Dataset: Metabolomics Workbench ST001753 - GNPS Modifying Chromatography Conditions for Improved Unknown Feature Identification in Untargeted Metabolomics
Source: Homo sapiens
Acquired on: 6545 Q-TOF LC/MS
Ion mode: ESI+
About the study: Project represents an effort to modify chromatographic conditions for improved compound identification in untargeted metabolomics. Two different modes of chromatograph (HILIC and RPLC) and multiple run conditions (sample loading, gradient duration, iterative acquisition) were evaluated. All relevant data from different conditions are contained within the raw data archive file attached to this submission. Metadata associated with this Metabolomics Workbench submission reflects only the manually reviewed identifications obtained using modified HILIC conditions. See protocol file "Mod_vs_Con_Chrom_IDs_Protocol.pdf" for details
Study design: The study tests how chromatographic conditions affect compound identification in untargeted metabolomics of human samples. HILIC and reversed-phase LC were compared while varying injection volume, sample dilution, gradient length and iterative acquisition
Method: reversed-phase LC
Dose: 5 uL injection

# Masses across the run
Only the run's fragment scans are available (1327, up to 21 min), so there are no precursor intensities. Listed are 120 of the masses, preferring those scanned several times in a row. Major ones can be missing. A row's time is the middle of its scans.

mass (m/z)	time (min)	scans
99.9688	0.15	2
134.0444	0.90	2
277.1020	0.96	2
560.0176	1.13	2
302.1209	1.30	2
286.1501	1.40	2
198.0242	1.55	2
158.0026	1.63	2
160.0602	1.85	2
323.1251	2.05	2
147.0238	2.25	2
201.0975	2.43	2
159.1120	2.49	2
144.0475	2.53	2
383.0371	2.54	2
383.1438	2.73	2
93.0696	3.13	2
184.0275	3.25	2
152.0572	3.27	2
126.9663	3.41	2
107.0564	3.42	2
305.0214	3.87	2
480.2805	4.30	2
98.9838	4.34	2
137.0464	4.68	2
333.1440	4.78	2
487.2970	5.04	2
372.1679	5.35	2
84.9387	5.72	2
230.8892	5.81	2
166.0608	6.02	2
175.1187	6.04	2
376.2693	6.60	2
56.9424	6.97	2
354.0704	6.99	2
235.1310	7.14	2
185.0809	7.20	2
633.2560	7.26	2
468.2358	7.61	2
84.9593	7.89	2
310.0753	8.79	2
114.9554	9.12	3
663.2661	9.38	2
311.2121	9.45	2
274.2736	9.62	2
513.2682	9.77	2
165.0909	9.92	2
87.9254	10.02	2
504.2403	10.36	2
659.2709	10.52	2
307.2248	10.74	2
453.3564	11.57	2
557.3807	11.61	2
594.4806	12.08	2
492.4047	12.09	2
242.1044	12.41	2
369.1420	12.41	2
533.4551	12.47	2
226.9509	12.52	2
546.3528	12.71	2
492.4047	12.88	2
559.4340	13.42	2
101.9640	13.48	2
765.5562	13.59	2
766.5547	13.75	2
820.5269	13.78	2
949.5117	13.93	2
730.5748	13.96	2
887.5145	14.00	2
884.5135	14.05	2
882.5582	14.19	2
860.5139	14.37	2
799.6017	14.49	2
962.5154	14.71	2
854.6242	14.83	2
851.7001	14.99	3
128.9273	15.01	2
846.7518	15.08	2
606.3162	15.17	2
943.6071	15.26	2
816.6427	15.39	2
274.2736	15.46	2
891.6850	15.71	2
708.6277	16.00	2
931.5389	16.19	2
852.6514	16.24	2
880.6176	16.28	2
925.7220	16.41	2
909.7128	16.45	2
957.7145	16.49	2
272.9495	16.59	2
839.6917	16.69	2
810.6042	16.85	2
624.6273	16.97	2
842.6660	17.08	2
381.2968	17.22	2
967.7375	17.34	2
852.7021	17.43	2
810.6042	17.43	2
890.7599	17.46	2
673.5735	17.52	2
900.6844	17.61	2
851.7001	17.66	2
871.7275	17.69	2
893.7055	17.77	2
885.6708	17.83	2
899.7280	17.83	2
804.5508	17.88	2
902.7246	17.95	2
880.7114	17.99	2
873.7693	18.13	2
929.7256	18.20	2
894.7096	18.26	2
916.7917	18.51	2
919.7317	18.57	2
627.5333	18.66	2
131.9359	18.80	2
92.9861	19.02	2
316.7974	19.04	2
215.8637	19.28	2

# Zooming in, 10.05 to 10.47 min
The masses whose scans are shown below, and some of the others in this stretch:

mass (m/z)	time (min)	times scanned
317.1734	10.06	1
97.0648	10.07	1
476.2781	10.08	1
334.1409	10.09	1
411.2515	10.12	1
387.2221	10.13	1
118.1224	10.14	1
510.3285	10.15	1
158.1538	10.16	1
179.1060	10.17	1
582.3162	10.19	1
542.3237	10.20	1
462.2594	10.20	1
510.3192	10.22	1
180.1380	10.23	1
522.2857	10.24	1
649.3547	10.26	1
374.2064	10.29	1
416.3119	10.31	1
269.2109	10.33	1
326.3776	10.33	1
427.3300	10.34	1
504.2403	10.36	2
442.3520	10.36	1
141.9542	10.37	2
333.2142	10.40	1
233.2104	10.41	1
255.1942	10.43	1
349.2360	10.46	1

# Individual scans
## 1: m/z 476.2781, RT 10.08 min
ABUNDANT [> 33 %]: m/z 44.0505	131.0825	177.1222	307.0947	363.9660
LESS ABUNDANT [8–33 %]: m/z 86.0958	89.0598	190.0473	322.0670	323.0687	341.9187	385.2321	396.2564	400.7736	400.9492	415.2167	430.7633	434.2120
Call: Fragments with one fitting formula: 89.0598 C4H9O2+, 86.0958 C5H12N+, 44.0505 C2H6N+. Often a marker: 89.0598 (polyethylene glycol unit), 86.0958 (leucine or isoleucine immonium); isomers are possible.

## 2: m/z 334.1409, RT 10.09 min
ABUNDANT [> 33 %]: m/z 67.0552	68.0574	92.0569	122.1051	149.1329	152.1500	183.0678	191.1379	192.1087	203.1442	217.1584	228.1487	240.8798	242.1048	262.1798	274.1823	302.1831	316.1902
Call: Best ion formula, uncertain: C19H21NNaO3+. Another ion of the same compound would help confirm this.

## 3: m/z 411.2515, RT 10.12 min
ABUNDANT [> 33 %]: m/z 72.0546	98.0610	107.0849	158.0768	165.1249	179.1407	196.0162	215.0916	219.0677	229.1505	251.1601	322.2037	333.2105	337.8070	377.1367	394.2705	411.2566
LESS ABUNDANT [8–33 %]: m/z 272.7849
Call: Fragments with one fitting formula: 107.0849 C8H11+, 98.0610 C5H8NO+, 72.0546 C2H6N3+.

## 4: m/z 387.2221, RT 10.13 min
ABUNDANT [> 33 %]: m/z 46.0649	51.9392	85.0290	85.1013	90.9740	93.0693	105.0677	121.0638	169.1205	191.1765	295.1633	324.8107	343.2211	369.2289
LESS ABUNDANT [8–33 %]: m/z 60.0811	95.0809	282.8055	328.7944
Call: Fragments with one fitting formula: 93.0693 C7H9+, 85.1013 C6H13+, 85.0290 C4H5O2+, 60.0811 C3H10N+, 46.0649 C2H8N+. Often a marker: 85.0290 (the acylcarnitine marker); isomers are possible.

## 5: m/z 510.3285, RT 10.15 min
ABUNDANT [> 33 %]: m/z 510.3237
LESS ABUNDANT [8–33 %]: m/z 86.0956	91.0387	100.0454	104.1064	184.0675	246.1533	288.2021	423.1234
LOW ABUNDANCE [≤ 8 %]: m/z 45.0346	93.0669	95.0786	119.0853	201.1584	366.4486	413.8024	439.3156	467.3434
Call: Fragments with one fitting formula: 119.0853 C9H11+, 104.1064 C5H14NO+, 91.0387 C3H7O3+, 86.0956 C5H12N+, 45.0346 C2H5O+. Often a marker: 104.1064 (choline), 86.0956 (leucine or isoleucine immonium); isomers are possible.

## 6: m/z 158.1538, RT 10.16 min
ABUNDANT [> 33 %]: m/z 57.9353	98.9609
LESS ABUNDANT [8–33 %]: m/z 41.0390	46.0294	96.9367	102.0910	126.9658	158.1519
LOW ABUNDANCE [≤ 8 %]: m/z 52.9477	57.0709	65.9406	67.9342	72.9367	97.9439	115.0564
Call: Best ion formula, uncertain: C9H20NO+. This spectrum alone may not be enough to confirm it. Some main peaks are unassigned, so the spectrum may be mixed.

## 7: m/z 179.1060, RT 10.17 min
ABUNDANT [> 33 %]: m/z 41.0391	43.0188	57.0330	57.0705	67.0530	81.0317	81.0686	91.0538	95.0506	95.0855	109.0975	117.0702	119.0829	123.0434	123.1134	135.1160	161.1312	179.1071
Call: Likely formula C11H14O2 ([M+H]+, ion C11H15O2+). (p = 0.89).
Peak formulas, by exact mass:
179.1071 = precursor
135.1160 = C10H15+ (CO2 lost)
123.0434 = C7H7O2+ (C4H8 lost)
117.0702 = C9H9+ (C2H6O2 lost)
95.0855 = C7H11+ (C4H4O2 lost)
91.0538 = C7H7+ (C4H8O2 lost)
81.0686 = C6H9+ (C5H6O2 lost)
67.0530 = C5H7+ (C6H8O2 lost)
57.0705 = C4H9+ (C7H6O2 lost)
57.0330 = C3H5O+ (C8H10O lost)
43.0188 = C2H3O+ (C9H12O lost)
41.0391 = C3H5+ (C8H10O2 lost)

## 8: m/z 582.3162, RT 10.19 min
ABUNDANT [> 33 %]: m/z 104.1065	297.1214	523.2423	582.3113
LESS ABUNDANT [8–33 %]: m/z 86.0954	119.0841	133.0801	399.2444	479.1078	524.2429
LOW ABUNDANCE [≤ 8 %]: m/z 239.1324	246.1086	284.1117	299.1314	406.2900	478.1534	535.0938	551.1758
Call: Best ion formula, uncertain: C28H50NNaO8P+. (p = 0.54).
Peak formulas, by exact mass:
582.3113 = precursor
523.2423 = C25H41NaO8P+ (C3H9N lost)
406.2900 = C22H41NNaO4+ (C6H9O4P lost)
297.1214 = C13H23NaO4P+
104.1065 = C5H14NO+
86.0954 = C5H12N+

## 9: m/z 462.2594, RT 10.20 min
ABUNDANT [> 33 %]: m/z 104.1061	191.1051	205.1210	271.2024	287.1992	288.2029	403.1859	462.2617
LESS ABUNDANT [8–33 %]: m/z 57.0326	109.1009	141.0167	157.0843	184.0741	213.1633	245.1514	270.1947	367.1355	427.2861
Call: A weak lead: LPC 12:0, C20H42NO7P, [M+Na]+. (p = 0.56).
Peak formulas, by exact mass:
462.2617 = precursor
403.1859 = C17H33NaO7P+ (C3H9N lost)
213.1633 = C16H21+
157.0843 = C6H14NaO3+
141.0167 = C4H6NaO4+
109.1009 = C8H13+
104.1061 = C5H14NO+
57.0326 = C3H5O+

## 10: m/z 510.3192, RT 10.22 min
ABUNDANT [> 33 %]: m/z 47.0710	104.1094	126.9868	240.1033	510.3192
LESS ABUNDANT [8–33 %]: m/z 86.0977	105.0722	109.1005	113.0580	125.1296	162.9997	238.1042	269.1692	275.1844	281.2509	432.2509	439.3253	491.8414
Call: Best ion formula, uncertain: C24H49NO8P+.

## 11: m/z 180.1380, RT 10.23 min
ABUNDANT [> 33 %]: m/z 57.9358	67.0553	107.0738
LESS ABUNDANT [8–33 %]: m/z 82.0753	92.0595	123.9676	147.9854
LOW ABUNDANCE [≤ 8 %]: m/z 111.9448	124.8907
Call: Best ion formula, uncertain: C11H18NO+.

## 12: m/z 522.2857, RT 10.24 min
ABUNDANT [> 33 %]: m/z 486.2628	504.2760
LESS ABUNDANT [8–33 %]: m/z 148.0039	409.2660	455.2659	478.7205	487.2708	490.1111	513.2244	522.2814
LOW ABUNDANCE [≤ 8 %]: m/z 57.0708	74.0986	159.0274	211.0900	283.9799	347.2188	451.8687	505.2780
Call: [M+Na]+ of C26H45NO6S; a weak lead is Taurodeoxycholic acid, CC(CCC(=O)NCCS(=O)(=O)O)C1CCC2C3CCC4CC(O)CCC4(C)C3CC(O)C12C or something close to it. (p = 0.65).
Peak formulas, by exact mass:
522.2814 = precursor
504.2760 = C26H43NNaO5S+ (H2O lost)
57.0708 = C4H9+
Ranked candidates for C26H45NO6S [M+Na]+:
Taurodeoxycholic acid, CC(CCC(=O)NCCS(=O)(=O)O)C1CCC2C3CCC4CC(O)CCC4(C)C3CC(O)C12C, p=0.32
other, p=0.68

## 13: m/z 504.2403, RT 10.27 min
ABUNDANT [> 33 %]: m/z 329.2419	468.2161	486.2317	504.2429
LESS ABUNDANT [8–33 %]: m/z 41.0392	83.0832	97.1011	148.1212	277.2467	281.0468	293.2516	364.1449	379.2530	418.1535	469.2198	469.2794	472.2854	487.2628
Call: Mass differences fit 2 H2O to 468.2161. Fragments with one fitting formula: 97.1011 C7H13+, 41.0392 C3H5+. Ranked ion formulas (unconfirmed): C18H38N3O13+ 0.40.

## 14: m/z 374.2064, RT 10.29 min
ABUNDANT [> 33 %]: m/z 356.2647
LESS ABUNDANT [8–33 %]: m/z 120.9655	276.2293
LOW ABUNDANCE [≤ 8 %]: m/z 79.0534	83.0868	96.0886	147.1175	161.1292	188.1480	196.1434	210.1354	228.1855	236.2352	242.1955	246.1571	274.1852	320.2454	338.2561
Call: Best ion formula, uncertain: C16H34NNaO5P+. Some main peaks are unassigned, so the spectrum may be mixed.

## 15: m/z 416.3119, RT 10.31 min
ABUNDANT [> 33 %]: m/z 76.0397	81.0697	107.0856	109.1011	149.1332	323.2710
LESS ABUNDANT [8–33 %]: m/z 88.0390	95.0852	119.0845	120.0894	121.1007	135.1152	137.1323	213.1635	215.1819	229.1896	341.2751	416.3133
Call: Fragments with one fitting formula: 149.1332 C11H17+, 137.1323 C10H17+, 121.1007 C9H13+, 109.1011 C8H13+, 107.0856 C8H11+, 95.0852 C7H11+, 88.0390 C3H6NO2+, 81.0697 C6H9+, 76.0397 C2H6NO2+. Ranked ion formulas (unconfirmed): C21H42N3O5+ 0.18.

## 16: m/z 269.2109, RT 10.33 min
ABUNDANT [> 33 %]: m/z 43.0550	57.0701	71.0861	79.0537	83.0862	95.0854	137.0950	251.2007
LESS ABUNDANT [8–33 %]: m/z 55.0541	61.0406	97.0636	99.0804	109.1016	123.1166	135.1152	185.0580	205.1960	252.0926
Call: The ion is C16H29O3+. (p = 0.96).
Peak formulas, by exact mass:
251.2007 = C16H27O2+ (H2O lost)
205.1960 = C15H25+ (CH2O2 + H2O lost)
137.0950 = C9H13O+ (C7H16O2 lost)
123.1166 = C9H15+ (C7H14O3 lost)
109.1016 = C8H13+ (C8H16O3 lost)
99.0804 = C6H11O+ (C10H18O2 lost)
97.0636 = C6H9O+ (C10H20O2 lost)
95.0854 = C7H11+ (C9H18O3 lost)
83.0862 = C6H11+ (C10H18O3 lost)
79.0537 = C6H7+ (C10H22O3 lost)
71.0861 = C5H11+ (C11H18O3 lost)
57.0701 = C4H9+
55.0541 = C4H7+
43.0550 = C3H7+

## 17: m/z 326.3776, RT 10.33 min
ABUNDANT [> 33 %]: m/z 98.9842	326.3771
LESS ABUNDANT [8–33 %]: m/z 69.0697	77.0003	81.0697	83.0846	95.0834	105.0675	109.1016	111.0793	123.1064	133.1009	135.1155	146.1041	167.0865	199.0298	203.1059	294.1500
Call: Best ion formula, uncertain: C22H48N+. This spectrum alone may not be enough to confirm it. Some main peaks are unassigned, so the spectrum may be mixed.

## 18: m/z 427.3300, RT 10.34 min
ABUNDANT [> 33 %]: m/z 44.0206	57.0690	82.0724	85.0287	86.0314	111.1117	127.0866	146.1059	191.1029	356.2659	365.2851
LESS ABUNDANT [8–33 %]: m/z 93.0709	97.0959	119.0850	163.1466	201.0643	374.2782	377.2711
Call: Fragments with one fitting formula: 119.0850 C9H11+, 93.0709 C7H9+, 85.0287 C4H5O2+, 57.0690 C4H9+.

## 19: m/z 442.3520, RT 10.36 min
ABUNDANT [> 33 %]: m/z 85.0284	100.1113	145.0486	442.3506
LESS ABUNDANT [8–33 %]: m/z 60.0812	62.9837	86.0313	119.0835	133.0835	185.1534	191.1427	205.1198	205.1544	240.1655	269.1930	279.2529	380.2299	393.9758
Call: Fragments are those of a acylcarnitine. Mass fits CAR 18:1;O, C25H47NO5, as [M+H]+.
Peak formulas, by exact mass:
442.3506 = precursor
191.1427 = C13H19O+
185.1534 = C11H21O2+
145.0486 = C6H9O4+
100.1113 = C6H14N+
85.0284 = C4H5O2+
60.0812 = C3H10N+

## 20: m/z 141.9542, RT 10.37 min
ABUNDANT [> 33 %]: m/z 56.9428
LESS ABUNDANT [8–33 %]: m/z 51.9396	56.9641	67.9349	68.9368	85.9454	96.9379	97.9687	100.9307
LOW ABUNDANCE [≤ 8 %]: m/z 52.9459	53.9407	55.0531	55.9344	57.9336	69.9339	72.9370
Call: Likely inorganic or metal-containing ion. (p = 0.80)

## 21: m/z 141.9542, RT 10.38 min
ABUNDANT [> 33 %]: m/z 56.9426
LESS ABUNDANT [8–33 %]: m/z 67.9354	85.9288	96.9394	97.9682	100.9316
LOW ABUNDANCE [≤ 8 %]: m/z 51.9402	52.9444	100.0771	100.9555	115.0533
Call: Likely inorganic or metal-containing ion. (p = 0.80)

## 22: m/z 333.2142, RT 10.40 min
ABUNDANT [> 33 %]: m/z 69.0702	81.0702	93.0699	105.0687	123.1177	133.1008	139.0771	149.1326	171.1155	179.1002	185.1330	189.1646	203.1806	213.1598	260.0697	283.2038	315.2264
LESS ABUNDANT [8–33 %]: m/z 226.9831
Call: Fragments with one fitting formula: 149.1326 C11H17+, 133.1008 C10H13+, 123.1177 C9H15+, 93.0699 C7H9+, 81.0702 C6H9+, 69.0702 C5H9+.

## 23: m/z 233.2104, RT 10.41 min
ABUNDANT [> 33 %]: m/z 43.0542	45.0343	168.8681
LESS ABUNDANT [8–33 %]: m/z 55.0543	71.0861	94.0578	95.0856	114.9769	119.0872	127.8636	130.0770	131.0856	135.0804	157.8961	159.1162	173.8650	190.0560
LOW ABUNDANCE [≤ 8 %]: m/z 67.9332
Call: Best ion formula, uncertain: C13H29O3+. (p = 0.57).
Peak formulas, by exact mass:
95.0856 = C7H11+
71.0861 = C5H11+ (C8H18O3 lost)
55.0543 = C4H7+
45.0343 = C2H5O+ (C11H24O2 lost)
43.0542 = C3H7+ (C10H22O3 lost)
Ranked candidates for C13H28O3 [M+H]+:
2-(2-nonoxyethoxy)ethanol, CCCCCCCCCOCCOCCO, p=0.20
other, p=0.80

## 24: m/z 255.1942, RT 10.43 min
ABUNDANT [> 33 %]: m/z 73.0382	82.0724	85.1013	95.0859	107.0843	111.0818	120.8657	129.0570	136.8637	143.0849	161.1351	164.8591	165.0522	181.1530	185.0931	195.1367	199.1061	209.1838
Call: Best ion formula, uncertain: C15H27O3+. Some main peaks are unassigned, so the spectrum may be mixed.

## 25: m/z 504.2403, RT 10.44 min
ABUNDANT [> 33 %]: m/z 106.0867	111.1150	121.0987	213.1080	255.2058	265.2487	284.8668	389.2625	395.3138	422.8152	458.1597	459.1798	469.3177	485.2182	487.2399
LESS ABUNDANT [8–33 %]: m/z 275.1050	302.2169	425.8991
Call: Mass differences fit C2H7N to 459.1798. Fragments with one fitting formula: 106.0867 C4H12NO2+.

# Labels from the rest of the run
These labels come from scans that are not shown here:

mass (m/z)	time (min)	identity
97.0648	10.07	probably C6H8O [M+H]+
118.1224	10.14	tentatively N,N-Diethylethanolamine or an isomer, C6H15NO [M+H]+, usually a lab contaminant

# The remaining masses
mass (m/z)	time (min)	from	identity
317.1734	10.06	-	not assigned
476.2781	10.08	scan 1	not assigned
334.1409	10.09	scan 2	tentatively C19H21NNaO3+
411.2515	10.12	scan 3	not assigned
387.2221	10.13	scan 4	not assigned
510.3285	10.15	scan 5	not assigned
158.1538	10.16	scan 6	tentatively C9H20NO+ (the spectrum may be mixed)
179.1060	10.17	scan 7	probably C11H14O2 [M+H]+
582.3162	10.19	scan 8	tentatively C28H50NNaO8P+
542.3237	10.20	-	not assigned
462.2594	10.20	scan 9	tentatively LPC 12:0, C20H42NO7P [M+Na]+, often an added standard
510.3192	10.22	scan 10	tentatively C24H49NO8P+
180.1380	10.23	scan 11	tentatively C11H18NO+
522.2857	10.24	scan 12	tentatively Taurodeoxycholic acid or an isomer, C26H45NO6S [M+Na]+
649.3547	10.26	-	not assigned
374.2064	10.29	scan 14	tentatively C16H34NNaO5P+ (the spectrum may be mixed)
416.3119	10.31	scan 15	not assigned
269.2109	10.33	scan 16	C16H29O3+
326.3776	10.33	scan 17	tentatively C22H48N+ (the spectrum may be mixed)
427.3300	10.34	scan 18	not assigned
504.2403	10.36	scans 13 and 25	not assigned
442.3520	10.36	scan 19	CAR 18:1;O, C25H47NO5 [M+H]+
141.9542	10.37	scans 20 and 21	probably an inorganic or metal-containing ion
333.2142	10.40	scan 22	not assigned
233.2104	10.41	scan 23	tentatively C13H29O3+
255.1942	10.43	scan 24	tentatively C15H27O3+ (the spectrum may be mixed)
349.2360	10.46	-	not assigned